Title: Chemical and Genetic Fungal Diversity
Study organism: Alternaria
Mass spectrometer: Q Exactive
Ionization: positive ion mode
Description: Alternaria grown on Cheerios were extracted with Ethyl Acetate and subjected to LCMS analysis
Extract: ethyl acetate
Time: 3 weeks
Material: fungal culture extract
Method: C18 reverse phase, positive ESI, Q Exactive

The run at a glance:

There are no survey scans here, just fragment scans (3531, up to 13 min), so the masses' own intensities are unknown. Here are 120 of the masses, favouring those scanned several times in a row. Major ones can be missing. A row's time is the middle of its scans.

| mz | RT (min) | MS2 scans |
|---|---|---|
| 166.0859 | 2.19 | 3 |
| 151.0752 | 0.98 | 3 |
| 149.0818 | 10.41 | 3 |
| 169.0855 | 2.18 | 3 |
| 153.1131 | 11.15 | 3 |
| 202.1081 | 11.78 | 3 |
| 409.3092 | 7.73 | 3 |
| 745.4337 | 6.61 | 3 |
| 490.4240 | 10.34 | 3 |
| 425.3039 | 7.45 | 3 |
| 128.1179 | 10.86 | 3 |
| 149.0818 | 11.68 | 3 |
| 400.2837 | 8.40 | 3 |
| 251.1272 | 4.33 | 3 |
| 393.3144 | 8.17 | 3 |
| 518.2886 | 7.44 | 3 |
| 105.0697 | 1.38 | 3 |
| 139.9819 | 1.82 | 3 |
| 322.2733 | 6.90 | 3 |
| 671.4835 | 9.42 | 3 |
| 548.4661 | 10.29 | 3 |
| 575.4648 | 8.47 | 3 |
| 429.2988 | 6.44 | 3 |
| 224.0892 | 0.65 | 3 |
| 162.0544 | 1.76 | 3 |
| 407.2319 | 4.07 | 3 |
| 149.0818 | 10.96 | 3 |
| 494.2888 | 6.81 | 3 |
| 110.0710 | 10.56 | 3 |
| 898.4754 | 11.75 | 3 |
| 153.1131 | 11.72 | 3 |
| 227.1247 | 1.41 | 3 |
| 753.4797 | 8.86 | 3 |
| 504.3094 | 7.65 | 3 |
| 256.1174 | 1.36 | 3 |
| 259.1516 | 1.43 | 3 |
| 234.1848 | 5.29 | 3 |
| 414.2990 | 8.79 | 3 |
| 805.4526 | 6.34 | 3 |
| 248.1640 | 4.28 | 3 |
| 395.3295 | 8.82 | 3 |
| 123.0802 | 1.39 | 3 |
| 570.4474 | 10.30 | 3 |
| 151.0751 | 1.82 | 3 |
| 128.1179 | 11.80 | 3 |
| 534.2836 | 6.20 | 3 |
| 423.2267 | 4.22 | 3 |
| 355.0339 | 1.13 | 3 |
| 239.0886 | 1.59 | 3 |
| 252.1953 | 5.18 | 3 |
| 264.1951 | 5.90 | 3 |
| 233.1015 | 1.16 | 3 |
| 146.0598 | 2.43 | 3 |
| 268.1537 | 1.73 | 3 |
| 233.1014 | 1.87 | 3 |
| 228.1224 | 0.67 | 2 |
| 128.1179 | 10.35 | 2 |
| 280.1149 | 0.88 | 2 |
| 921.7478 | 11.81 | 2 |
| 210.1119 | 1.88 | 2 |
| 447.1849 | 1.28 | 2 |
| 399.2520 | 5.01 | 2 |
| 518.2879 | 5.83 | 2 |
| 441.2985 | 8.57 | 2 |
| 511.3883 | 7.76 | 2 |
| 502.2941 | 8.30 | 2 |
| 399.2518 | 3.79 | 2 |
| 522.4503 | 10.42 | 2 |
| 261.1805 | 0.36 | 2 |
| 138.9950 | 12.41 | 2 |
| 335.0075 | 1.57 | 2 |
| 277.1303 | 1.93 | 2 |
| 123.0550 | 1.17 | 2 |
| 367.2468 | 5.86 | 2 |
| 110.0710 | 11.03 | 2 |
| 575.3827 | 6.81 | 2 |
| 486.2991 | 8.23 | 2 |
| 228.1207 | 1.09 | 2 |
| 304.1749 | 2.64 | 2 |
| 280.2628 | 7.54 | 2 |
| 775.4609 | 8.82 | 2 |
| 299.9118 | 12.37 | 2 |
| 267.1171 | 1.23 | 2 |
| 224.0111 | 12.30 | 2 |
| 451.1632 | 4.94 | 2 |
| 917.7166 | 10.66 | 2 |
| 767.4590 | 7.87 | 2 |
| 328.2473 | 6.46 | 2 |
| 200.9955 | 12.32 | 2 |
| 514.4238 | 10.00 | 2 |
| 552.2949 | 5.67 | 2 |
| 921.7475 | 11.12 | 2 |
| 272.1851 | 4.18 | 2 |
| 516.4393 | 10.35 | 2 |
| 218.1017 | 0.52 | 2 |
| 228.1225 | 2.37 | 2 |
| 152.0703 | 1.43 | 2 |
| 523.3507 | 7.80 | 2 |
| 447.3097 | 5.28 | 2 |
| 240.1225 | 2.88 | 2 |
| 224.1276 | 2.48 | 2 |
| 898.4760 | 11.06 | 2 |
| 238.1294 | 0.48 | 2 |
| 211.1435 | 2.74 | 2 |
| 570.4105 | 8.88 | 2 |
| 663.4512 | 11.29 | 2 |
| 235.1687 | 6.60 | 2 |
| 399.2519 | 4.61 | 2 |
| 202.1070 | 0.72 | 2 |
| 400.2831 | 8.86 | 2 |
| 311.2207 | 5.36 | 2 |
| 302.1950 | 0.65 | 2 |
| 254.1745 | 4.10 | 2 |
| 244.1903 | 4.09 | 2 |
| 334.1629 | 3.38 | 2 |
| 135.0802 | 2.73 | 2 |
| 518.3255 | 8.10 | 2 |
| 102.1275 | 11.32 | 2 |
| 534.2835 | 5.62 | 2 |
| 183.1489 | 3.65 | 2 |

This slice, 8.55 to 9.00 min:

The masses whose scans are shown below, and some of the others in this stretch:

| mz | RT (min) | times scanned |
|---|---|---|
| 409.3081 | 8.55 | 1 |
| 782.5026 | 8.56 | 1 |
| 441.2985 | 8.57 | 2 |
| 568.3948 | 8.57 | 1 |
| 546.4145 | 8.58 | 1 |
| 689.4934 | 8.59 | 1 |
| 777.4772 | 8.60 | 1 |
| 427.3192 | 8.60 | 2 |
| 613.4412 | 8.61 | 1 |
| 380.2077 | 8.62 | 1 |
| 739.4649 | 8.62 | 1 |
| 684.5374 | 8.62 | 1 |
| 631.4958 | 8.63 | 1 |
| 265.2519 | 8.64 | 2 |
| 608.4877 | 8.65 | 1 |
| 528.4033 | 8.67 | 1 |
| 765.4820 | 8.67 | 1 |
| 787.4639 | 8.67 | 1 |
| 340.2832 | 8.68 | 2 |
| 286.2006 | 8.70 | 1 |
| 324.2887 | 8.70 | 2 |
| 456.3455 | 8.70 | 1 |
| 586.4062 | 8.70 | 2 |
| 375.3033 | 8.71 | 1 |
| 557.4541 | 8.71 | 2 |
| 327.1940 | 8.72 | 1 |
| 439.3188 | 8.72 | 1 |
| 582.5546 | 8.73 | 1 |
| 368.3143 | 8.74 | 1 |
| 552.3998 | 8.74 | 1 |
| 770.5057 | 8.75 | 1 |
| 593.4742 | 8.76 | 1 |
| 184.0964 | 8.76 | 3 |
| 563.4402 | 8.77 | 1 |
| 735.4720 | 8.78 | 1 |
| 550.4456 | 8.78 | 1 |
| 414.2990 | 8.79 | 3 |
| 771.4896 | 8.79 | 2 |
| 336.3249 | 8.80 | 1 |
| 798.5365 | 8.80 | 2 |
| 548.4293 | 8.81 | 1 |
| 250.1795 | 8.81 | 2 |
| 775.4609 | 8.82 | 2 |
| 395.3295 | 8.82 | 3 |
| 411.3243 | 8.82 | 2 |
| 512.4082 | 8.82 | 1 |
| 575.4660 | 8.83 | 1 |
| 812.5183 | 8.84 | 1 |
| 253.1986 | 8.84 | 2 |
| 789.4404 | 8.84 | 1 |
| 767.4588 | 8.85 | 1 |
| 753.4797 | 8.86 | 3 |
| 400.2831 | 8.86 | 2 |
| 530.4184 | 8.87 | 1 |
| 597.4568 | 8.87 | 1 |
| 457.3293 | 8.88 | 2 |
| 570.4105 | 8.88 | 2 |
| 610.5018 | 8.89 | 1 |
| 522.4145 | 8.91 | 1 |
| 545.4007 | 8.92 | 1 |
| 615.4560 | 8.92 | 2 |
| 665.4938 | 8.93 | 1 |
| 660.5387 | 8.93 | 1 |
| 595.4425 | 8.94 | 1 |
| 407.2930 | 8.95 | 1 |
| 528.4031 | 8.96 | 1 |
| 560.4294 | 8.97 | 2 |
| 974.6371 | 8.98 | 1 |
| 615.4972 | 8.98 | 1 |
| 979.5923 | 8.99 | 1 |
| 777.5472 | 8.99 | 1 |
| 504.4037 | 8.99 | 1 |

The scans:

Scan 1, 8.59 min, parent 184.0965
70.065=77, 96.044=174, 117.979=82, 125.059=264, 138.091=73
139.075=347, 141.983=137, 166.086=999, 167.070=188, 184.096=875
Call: C9H14NO3+; most likely C9H13NO3 as [M+H]+. No structure assigned.
Possible structures for C9H13NO3 [M+H]+ (probability):
- 3-Aipta, CC(=O)C1=C(O)C(C(C)C)NC1=O, p=16%
- something else, p=84%
Peaks:
- 184.096 = C9H14NO3+ precursor
- 167.070 = C9H11O3+ loss of NH3
- 166.086 = C9H12NO2+ loss of H2O
- 139.075 = C8H11O2+ loss of CH3NO
- 138.091 = C8H12NO+ loss of CH2O2
- 125.059 = C7H9O2+ loss of C2H5NO
- 96.044 = C5H6NO+ loss of C4H8O2
- 70.065 = C4H8N+ loss of C5H6O3

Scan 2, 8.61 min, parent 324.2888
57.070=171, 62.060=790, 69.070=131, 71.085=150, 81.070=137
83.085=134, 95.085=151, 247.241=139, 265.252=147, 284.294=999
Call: [M+H]+ of NAE 18:2, C20H37NO2 (rule-based lipid annotation).
Peaks:
- 265.252 = C18H33O+ loss of C2H5NO
- 247.241 = C18H31+ loss of C2H7NO2
- 95.085 = C7H11+
- 83.085 = C6H11+
- 81.070 = C6H9+
- 71.085 = C5H11+
- 69.070 = C5H9+
- 62.060 = C2H8NO+
- 57.070 = C4H9+

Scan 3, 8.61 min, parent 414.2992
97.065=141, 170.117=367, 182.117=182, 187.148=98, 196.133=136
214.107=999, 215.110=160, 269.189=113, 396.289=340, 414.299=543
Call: C26H40NO3+; most likely C26H39NO3 as [M+H]+. No structure assigned.
Possible structures for C26H39NO3 [M+H]+ (probability):
- CC=C(C)C1C=CC2CC(C)CC(C)C2C1C(O)=C1C(=O)C(C(C)CC)N(C)C1=O, p=28%
- Trichobotrysin E, CC=C(C)C1C(C)=CC2CCCC(C)C2C1C(O)=C1C(=O)C(C(C)CC)N(C)C1=O, p=17%
- something else, p=55%
Peaks:
- 414.299 = C26H40NO3+ precursor
- 396.289 = C26H38NO2+ loss of H2O
- 269.189 = C19H25O+ loss of C7H15NO2
- 196.133 = C11H18NO2+
- 187.148 = C14H19+
- 182.117 = C10H16NO2+
- 170.117 = C9H16NO2+
- 97.065 = C6H9O+

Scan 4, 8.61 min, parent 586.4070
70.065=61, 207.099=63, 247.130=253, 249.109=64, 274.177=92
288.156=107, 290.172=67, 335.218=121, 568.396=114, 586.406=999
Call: Tentative composition C35H56NO6+. This scan alone may not settle the call.

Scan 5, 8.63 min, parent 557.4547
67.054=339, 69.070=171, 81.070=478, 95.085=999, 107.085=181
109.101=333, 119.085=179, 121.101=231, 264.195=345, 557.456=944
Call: Composition C36H61O4+; not identified further. Likely class: Fatty Acyls.
Peaks:
- 557.456 = C36H61O4+ precursor
- 121.101 = C9H13+
- 119.085 = C9H11+
- 109.101 = C8H13+
- 107.085 = C8H11+
- 95.085 = C7H11+
- 81.070 = C6H9+
- 69.070 = C5H9+
- 67.054 = C5H7+

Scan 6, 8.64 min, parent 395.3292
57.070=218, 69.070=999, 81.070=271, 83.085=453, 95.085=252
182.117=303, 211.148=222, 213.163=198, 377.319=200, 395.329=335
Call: Composition C28H43O+; not identified further.
Possible structures for C28H42O [M+H]+ (probability):
- CC(C)C(C)C=CC(C)C1CC=C2C3=C(CCC21C)C1(C)CCC(O)CC1=CC3, p=31%
- something else, p=69%
Peaks:
- 395.329 = C28H43O+ precursor
- 377.319 = C28H41+ loss of H2O
- 213.163 = C16H21+ loss of C12H22O
- 211.148 = C16H19+ loss of C12H24O
- 95.085 = C7H11+
- 83.085 = C6H11+
- 81.070 = C6H9+
- 69.070 = C5H9+
- 57.070 = C4H9+

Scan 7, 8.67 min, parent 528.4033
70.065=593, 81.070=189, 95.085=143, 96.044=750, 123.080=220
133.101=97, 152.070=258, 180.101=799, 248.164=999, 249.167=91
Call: Composition C33H54NO4+; not identified further.
Peaks:
- 248.164 = C15H22NO2+
- 180.101 = C10H14NO2+
- 152.070 = C8H10NO2+
- 133.101 = C10H13+
- 123.080 = C8H11O+
- 96.044 = C5H6NO+
- 95.085 = C7H11+
- 81.070 = C6H9+
- 70.065 = C4H8N+

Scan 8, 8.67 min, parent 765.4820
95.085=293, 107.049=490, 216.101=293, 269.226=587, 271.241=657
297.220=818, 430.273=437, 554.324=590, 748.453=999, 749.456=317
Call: Tentative composition C41H75KO8P+. This ion alone may not settle the call.
Peaks:
- 297.220 = C21H29O+
- 271.241 = C20H31+
- 269.226 = C20H29+
- 107.049 = C7H7O+
- 95.085 = C7H11+

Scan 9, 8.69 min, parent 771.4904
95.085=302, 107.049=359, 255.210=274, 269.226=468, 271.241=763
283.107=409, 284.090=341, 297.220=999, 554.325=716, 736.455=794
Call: Precursor loses H2O + NH3 to 736.455. By mass alone: 107.049 C7H7O+, 95.085 C7H11+.

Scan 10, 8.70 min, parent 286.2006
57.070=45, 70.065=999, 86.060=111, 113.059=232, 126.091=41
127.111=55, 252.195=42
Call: Composition C15H28NO4+; not identified further.
Peaks:
- 127.111 = C8H15O+ loss of C7H13NO3
- 126.091 = C7H12NO+ loss of C8H16O3
- 113.059 = C6H9O2+ loss of C9H19NO2
- 86.060 = C4H8NO+
- 70.065 = C4H8N+
- 57.070 = C4H9+

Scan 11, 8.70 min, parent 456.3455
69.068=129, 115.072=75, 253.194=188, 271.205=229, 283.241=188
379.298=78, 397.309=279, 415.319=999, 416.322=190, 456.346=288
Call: Tentative composition C29H46NO3+.
Peaks:
- 456.346 = C29H46NO3+ precursor
- 415.319 = C27H43O3+ loss of C2H3N
- 397.309 = C27H41O2+ loss of C2H5NO
- 379.298 = C27H39O+ loss of C2H7NO2
- 283.241 = C21H31+ loss of C8H15NO3
- 271.205 = C19H27O+ loss of C10H19NO2
- 253.194 = C19H25+

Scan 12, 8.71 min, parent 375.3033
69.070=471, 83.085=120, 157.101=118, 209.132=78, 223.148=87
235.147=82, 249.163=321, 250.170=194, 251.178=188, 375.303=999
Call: Composition C28H39+; not identified further.
Peaks:
- 375.303 = C28H39+ precursor
- 251.178 = C19H23+ loss of C9H16
- 250.170 = C19H22+•
- 249.163 = C19H21+ loss of C9H18
- 235.147 = C18H19+ loss of C10H20
- 223.148 = C17H19+ loss of C11H20
- 209.132 = C16H17+ loss of C12H22
- 157.101 = C12H13+
- 83.085 = C6H11+
- 69.070 = C5H9+

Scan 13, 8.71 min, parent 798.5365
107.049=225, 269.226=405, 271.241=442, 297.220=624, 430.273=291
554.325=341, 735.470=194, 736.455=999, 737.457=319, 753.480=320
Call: Precursor loses C2H7N to 753.480. By mass alone: 107.049 C7H7O+.

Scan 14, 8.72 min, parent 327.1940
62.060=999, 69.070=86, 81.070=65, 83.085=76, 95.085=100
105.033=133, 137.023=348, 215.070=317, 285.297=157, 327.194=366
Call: Composition C21H27O3+; not identified further.

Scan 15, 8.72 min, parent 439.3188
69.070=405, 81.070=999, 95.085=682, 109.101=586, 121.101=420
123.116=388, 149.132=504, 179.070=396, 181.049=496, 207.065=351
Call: Composition C29H43O3+; not identified further. This scan alone may not settle the call.
Peaks:
- 179.070 = C10H11O3+
- 149.132 = C11H17+
- 123.116 = C9H15+
- 121.101 = C9H13+
- 109.101 = C8H13+
- 95.085 = C7H11+
- 81.070 = C6H9+
- 69.070 = C5H9+

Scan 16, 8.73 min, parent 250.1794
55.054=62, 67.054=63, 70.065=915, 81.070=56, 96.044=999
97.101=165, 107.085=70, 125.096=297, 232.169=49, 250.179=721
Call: Composition C15H24NO2+; not identified further.
Peaks:
- 250.179 = C15H24NO2+ precursor
- 232.169 = C15H22NO+ loss of H2O
- 125.096 = C8H13O+ loss of C7H11NO
- 107.085 = C8H11+ loss of C7H13NO2
- 97.101 = C7H13+ loss of C8H11NO2
- 96.044 = C5H6NO+ loss of C10H18O
- 81.070 = C6H9+ loss of C9H15NO2
- 70.065 = C4H8N+ loss of C11H16O2
- 67.054 = C5H7+ loss of C10H17NO2
- 55.054 = C4H7+ loss of C11H17NO2

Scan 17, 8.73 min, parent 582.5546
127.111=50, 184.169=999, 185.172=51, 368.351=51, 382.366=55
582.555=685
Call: Tentative composition C35H72N3O3+. This scan alone may not settle the call.
Peaks:
- 582.555 = C35H72N3O3+ precursor
- 382.366 = C24H48NO2+
- 368.351 = C23H46NO2+
- 184.169 = C11H22NO+
- 127.111 = C8H15O+

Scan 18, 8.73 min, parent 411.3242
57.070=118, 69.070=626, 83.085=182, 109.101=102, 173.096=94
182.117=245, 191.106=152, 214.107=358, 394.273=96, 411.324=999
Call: C28H43O2+; most likely C28H42O2 as [M+H]+. No structure assigned. This scan alone may not settle the call.
Possible structures (probability):
- CC(C)C(C)C=CC(C)C1CCC2C3=C(CCC21C)C1(C)CCC(O)CC1=CC3=O as [M+H]+, p=32%
- Ergosterol peroxide, CC(C)C(C)C=CC(C)C1CCC2C1(C)CCC1C23C=CC2(CC(O)CCC12C)OO3 as [M+H-H2O]+, p=4%
- something else, p=64%
Peaks:
- 411.324 = C28H43O2+ precursor
- 191.106 = C12H15O2+
- 173.096 = C12H13O+
- 109.101 = C8H13+
- 83.085 = C6H11+
- 69.070 = C5H9+
- 57.070 = C4H9+

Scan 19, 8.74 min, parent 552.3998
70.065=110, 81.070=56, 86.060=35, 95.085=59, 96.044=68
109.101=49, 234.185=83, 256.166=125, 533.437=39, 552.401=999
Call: Composition C30H54N3O6+; not identified further. This ion alone may not settle the call.
Peaks:
- 552.401 = C30H54N3O6+ precursor
- 234.185 = C15H24NO+
- 109.101 = C8H13+
- 96.044 = C5H6NO+
- 95.085 = C7H11+
- 86.060 = C4H8NO+
- 81.070 = C6H9+
- 70.065 = C4H8N+

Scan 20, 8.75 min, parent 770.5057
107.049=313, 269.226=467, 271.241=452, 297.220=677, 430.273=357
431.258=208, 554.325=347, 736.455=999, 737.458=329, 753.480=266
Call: Precursor loses NH3 to 753.480. By mass alone: 107.049 C7H7O+.

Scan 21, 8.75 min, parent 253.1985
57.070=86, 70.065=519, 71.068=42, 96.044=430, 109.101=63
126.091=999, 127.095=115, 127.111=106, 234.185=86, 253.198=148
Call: Composition C15H26NO2+; not identified further. The selected precursor is its M+1 isotope peak.

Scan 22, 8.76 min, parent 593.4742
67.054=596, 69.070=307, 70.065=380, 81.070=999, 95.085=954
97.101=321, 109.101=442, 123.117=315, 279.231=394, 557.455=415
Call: By mass alone: 123.117 C9H15+, 109.101 C8H13+, 97.101 C7H13+, 95.085 C7H11+, 81.070 C6H9+, 70.065 C4H8N+, 69.070 C5H9+, 67.054 C5H7+.

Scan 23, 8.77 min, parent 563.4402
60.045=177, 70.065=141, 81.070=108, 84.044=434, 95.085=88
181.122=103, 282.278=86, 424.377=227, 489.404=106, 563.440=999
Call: Tentative composition C33H59N2O5+.
Peaks:
- 563.440 = C33H59N2O5+ precursor
- 489.404 = C30H53N2O3+ loss of C3H6O2
- 424.377 = C26H50NO3+ loss of C7H9NO2
- 282.278 = C18H36NO+
- 181.122 = C11H17O2+
- 95.085 = C7H11+
- 84.044 = C4H6NO+
- 81.070 = C6H9+
- 70.065 = C4H8N+
- 60.045 = C2H6NO+

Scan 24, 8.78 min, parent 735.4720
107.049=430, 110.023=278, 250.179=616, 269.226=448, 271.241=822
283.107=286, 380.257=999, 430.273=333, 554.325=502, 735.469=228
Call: By mass alone: 110.023 C5H4NO2+, 107.049 C7H7O+. Tentative formulas, best first: C47H63N2O5+, score 0.15.

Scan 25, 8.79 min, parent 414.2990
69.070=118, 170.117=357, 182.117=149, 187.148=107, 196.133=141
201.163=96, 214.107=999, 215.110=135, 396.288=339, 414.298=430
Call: C26H40NO3+; most likely C26H39NO3 as [M+H]+. No structure assigned.
Possible structures for C26H39NO3 [M+H]+ (probability):
- CC=C(C)C1C=CC2CC(C)CC(C)C2C1C(O)=C1C(=O)C(C(C)CC)N(C)C1=O, p=28%
- Trichobotrysin E, CC=C(C)C1C(C)=CC2CCCC(C)C2C1C(O)=C1C(=O)C(C(C)CC)N(C)C1=O, p=17%
- something else, p=55%
Peaks:
- 414.298 = C26H40NO3+ precursor
- 396.288 = C26H38NO2+ loss of H2O
- 201.163 = C15H21+
- 196.133 = C11H18NO2+
- 187.148 = C14H19+
- 182.117 = C10H16NO2+
- 170.117 = C9H16NO2+
- 69.070 = C5H9+

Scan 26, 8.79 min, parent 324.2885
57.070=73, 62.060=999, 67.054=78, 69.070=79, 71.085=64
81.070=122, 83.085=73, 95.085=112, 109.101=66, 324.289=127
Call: [M+H]+ of NAE 18:2, C20H37NO2.
Peaks:
- 324.289 = C20H38NO2+ precursor
- 109.101 = C8H13+
- 95.085 = C7H11+
- 83.085 = C6H11+
- 81.070 = C6H9+
- 71.085 = C5H11+
- 69.070 = C5H9+
- 67.054 = C5H7+
- 62.060 = C2H8NO+
- 57.070 = C4H9+

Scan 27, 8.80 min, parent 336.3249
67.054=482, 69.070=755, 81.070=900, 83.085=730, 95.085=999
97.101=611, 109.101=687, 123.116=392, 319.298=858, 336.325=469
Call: Tentatively the lipid FA 22:2 amide (C22H41NO, [M+H]+).
Peaks:
- 336.325 = C22H42NO+ precursor
- 319.298 = C22H39O+ loss of NH3
- 123.116 = C9H15+
- 109.101 = C8H13+
- 97.101 = C7H13+
- 95.085 = C7H11+
- 83.085 = C6H11+
- 81.070 = C6H9+
- 69.070 = C5H9+
- 67.054 = C5H7+

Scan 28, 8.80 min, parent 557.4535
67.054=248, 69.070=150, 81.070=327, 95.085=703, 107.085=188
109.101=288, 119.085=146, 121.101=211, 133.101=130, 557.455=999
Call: Composition C36H61O4+; not identified further. Likely class: Fatty Acyls.
Peaks:
- 557.455 = C36H61O4+ precursor
- 133.101 = C10H13+
- 121.101 = C9H13+
- 119.085 = C9H11+
- 109.101 = C8H13+
- 107.085 = C8H11+
- 95.085 = C7H11+
- 81.070 = C6H9+
- 69.070 = C5H9+
- 67.054 = C5H7+

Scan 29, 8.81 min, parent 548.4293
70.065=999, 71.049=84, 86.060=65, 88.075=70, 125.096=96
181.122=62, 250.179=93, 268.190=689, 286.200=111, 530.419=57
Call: C33H58NO5+; most likely C33H57NO5 as [M+H]+. No structure assigned.
Peaks:
- 530.419 = C33H56NO4+ loss of H2O
- 286.200 = C15H28NO4+
- 268.190 = C15H26NO3+
- 250.179 = C15H24NO2+
- 181.122 = C11H17O2+
- 125.096 = C8H13O+
- 88.075 = C4H10NO+
- 86.060 = C4H8NO+
- 71.049 = C4H7O+
- 70.065 = C4H8N+

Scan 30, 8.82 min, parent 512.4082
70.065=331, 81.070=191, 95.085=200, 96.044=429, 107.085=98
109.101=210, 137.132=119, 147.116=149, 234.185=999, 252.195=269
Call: Tentative composition C33H54NO3+.
Peaks:
- 252.195 = C15H26NO2+
- 234.185 = C15H24NO+
- 147.116 = C11H15+
- 137.132 = C10H17+
- 109.101 = C8H13+
- 107.085 = C8H11+
- 96.044 = C5H6NO+
- 95.085 = C7H11+
- 81.070 = C6H9+
- 70.065 = C4H8N+

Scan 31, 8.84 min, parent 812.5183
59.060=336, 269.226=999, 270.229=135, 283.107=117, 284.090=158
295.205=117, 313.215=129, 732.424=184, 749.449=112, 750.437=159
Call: By mass alone: 59.060 C2H7N2+.

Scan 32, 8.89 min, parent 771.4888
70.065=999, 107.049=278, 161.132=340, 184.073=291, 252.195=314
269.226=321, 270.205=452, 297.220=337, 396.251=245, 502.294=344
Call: By mass alone: 161.132 C12H17+, 107.049 C7H7O+, 70.065 C4H8N+.

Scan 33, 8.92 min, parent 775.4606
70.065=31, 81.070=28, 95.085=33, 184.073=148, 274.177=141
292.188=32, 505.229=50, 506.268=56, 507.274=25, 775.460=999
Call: By mass alone: 95.085 C7H11+, 81.070 C6H9+, 70.065 C4H8N+.

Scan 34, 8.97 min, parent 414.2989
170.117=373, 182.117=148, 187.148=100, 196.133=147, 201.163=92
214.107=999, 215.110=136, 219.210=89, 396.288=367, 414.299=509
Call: C26H40NO3+; most likely C26H39NO3 as [M+H]+. No structure assigned.

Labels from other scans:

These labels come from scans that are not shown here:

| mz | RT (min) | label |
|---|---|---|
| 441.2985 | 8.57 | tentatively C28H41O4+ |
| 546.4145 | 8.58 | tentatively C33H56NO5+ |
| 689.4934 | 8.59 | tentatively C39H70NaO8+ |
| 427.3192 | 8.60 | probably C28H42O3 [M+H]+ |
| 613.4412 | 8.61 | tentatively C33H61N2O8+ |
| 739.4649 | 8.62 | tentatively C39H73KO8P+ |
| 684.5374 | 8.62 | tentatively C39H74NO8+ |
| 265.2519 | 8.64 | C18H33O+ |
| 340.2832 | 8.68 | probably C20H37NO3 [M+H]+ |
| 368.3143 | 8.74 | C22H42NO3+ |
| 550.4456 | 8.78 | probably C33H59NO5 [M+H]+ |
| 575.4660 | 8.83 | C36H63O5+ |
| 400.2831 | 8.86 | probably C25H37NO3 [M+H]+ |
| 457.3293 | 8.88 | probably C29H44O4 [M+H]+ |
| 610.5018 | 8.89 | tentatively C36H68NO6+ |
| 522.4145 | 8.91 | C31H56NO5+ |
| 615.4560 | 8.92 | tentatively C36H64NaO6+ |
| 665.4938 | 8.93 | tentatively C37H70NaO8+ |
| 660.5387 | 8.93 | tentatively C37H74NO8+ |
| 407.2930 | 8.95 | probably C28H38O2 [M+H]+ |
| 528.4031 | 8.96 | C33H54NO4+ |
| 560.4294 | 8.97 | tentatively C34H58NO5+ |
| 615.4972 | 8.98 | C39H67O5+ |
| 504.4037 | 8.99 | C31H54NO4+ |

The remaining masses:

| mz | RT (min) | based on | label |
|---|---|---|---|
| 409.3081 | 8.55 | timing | probably [M+H-H2O]+ of the molecule that gives 427.3192 (C28H42O3) |
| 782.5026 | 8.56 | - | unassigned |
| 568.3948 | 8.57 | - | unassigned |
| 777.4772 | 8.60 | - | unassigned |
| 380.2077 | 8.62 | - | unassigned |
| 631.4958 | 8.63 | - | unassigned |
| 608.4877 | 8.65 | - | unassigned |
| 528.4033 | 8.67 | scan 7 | C33H54NO4+ |
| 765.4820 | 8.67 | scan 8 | tentatively C41H75KO8P+ |
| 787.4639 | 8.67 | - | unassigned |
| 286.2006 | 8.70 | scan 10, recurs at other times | C15H28NO4+ (perhaps background, or a peak's tail) |
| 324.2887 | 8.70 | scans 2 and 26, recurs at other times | NAE 18:2, C20H37NO2 [M+H]+ (perhaps background, or a peak's tail) |
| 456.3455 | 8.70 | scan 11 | tentatively C29H46NO3+ |
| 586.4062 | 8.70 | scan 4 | tentatively C35H56NO6+ |
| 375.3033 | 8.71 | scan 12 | C28H39+ |
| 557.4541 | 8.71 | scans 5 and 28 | C36H61O4+ |
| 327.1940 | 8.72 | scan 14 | probably C21H27O3+ |
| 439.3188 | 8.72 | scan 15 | probably C29H43O3+ |
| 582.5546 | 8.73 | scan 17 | tentatively C35H72N3O3+ |
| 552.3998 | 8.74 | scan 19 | probably C30H54N3O6+ |
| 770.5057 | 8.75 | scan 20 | unassigned |
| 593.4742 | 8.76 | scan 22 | unassigned |
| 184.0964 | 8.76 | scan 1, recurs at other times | probably C9H13NO3 [M+H]+ (perhaps background, or a peak's tail) |
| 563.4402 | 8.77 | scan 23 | tentatively C33H59N2O5+ |
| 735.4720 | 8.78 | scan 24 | unassigned |
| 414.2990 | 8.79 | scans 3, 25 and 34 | probably C26H39NO3 [M+H]+ |
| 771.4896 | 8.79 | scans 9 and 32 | unassigned |
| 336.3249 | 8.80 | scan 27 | tentatively FA 22:2 amide, C22H41NO [M+H]+, usually a lab contaminant |
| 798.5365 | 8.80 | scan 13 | unassigned |
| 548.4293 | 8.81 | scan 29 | probably C33H57NO5 [M+H]+ |
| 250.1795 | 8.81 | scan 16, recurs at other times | C15H24NO2+ (perhaps background, or a peak's tail) |
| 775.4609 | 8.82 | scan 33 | unassigned |
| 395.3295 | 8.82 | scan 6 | C28H43O+ |
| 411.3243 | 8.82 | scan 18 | probably C28H42O2 [M+H]+ |
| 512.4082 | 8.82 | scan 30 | tentatively C33H54NO3+ |
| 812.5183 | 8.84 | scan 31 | unassigned |
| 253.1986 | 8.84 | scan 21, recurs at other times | perhaps an isotope peak of C15H26NO2+ (perhaps background, or a peak's tail) |
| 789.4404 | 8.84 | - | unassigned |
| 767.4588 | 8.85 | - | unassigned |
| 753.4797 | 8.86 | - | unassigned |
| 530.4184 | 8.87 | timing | probably [M+H-H2O]+ of the molecule that gives 548.4293 (C33H57NO5) |
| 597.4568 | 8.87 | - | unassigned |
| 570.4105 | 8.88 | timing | probably [M+Na]+ of the molecule that gives 548.4293 (C33H57NO5) |
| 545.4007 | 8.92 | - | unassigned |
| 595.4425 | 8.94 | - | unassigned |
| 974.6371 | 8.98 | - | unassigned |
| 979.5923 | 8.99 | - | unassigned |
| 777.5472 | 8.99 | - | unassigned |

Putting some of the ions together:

- At 8.60 min, 2 masses probably come from one molecule, C28H42O3: 427.3192 [M+H]+ and 409.3081 [M+H-H2O]+.
- At 8.81 min, 3 masses probably come from one molecule, C33H57NO5: 548.4293 [M+H]+, 570.4105 [M+Na]+ and 530.4184 [M+H-H2O]+.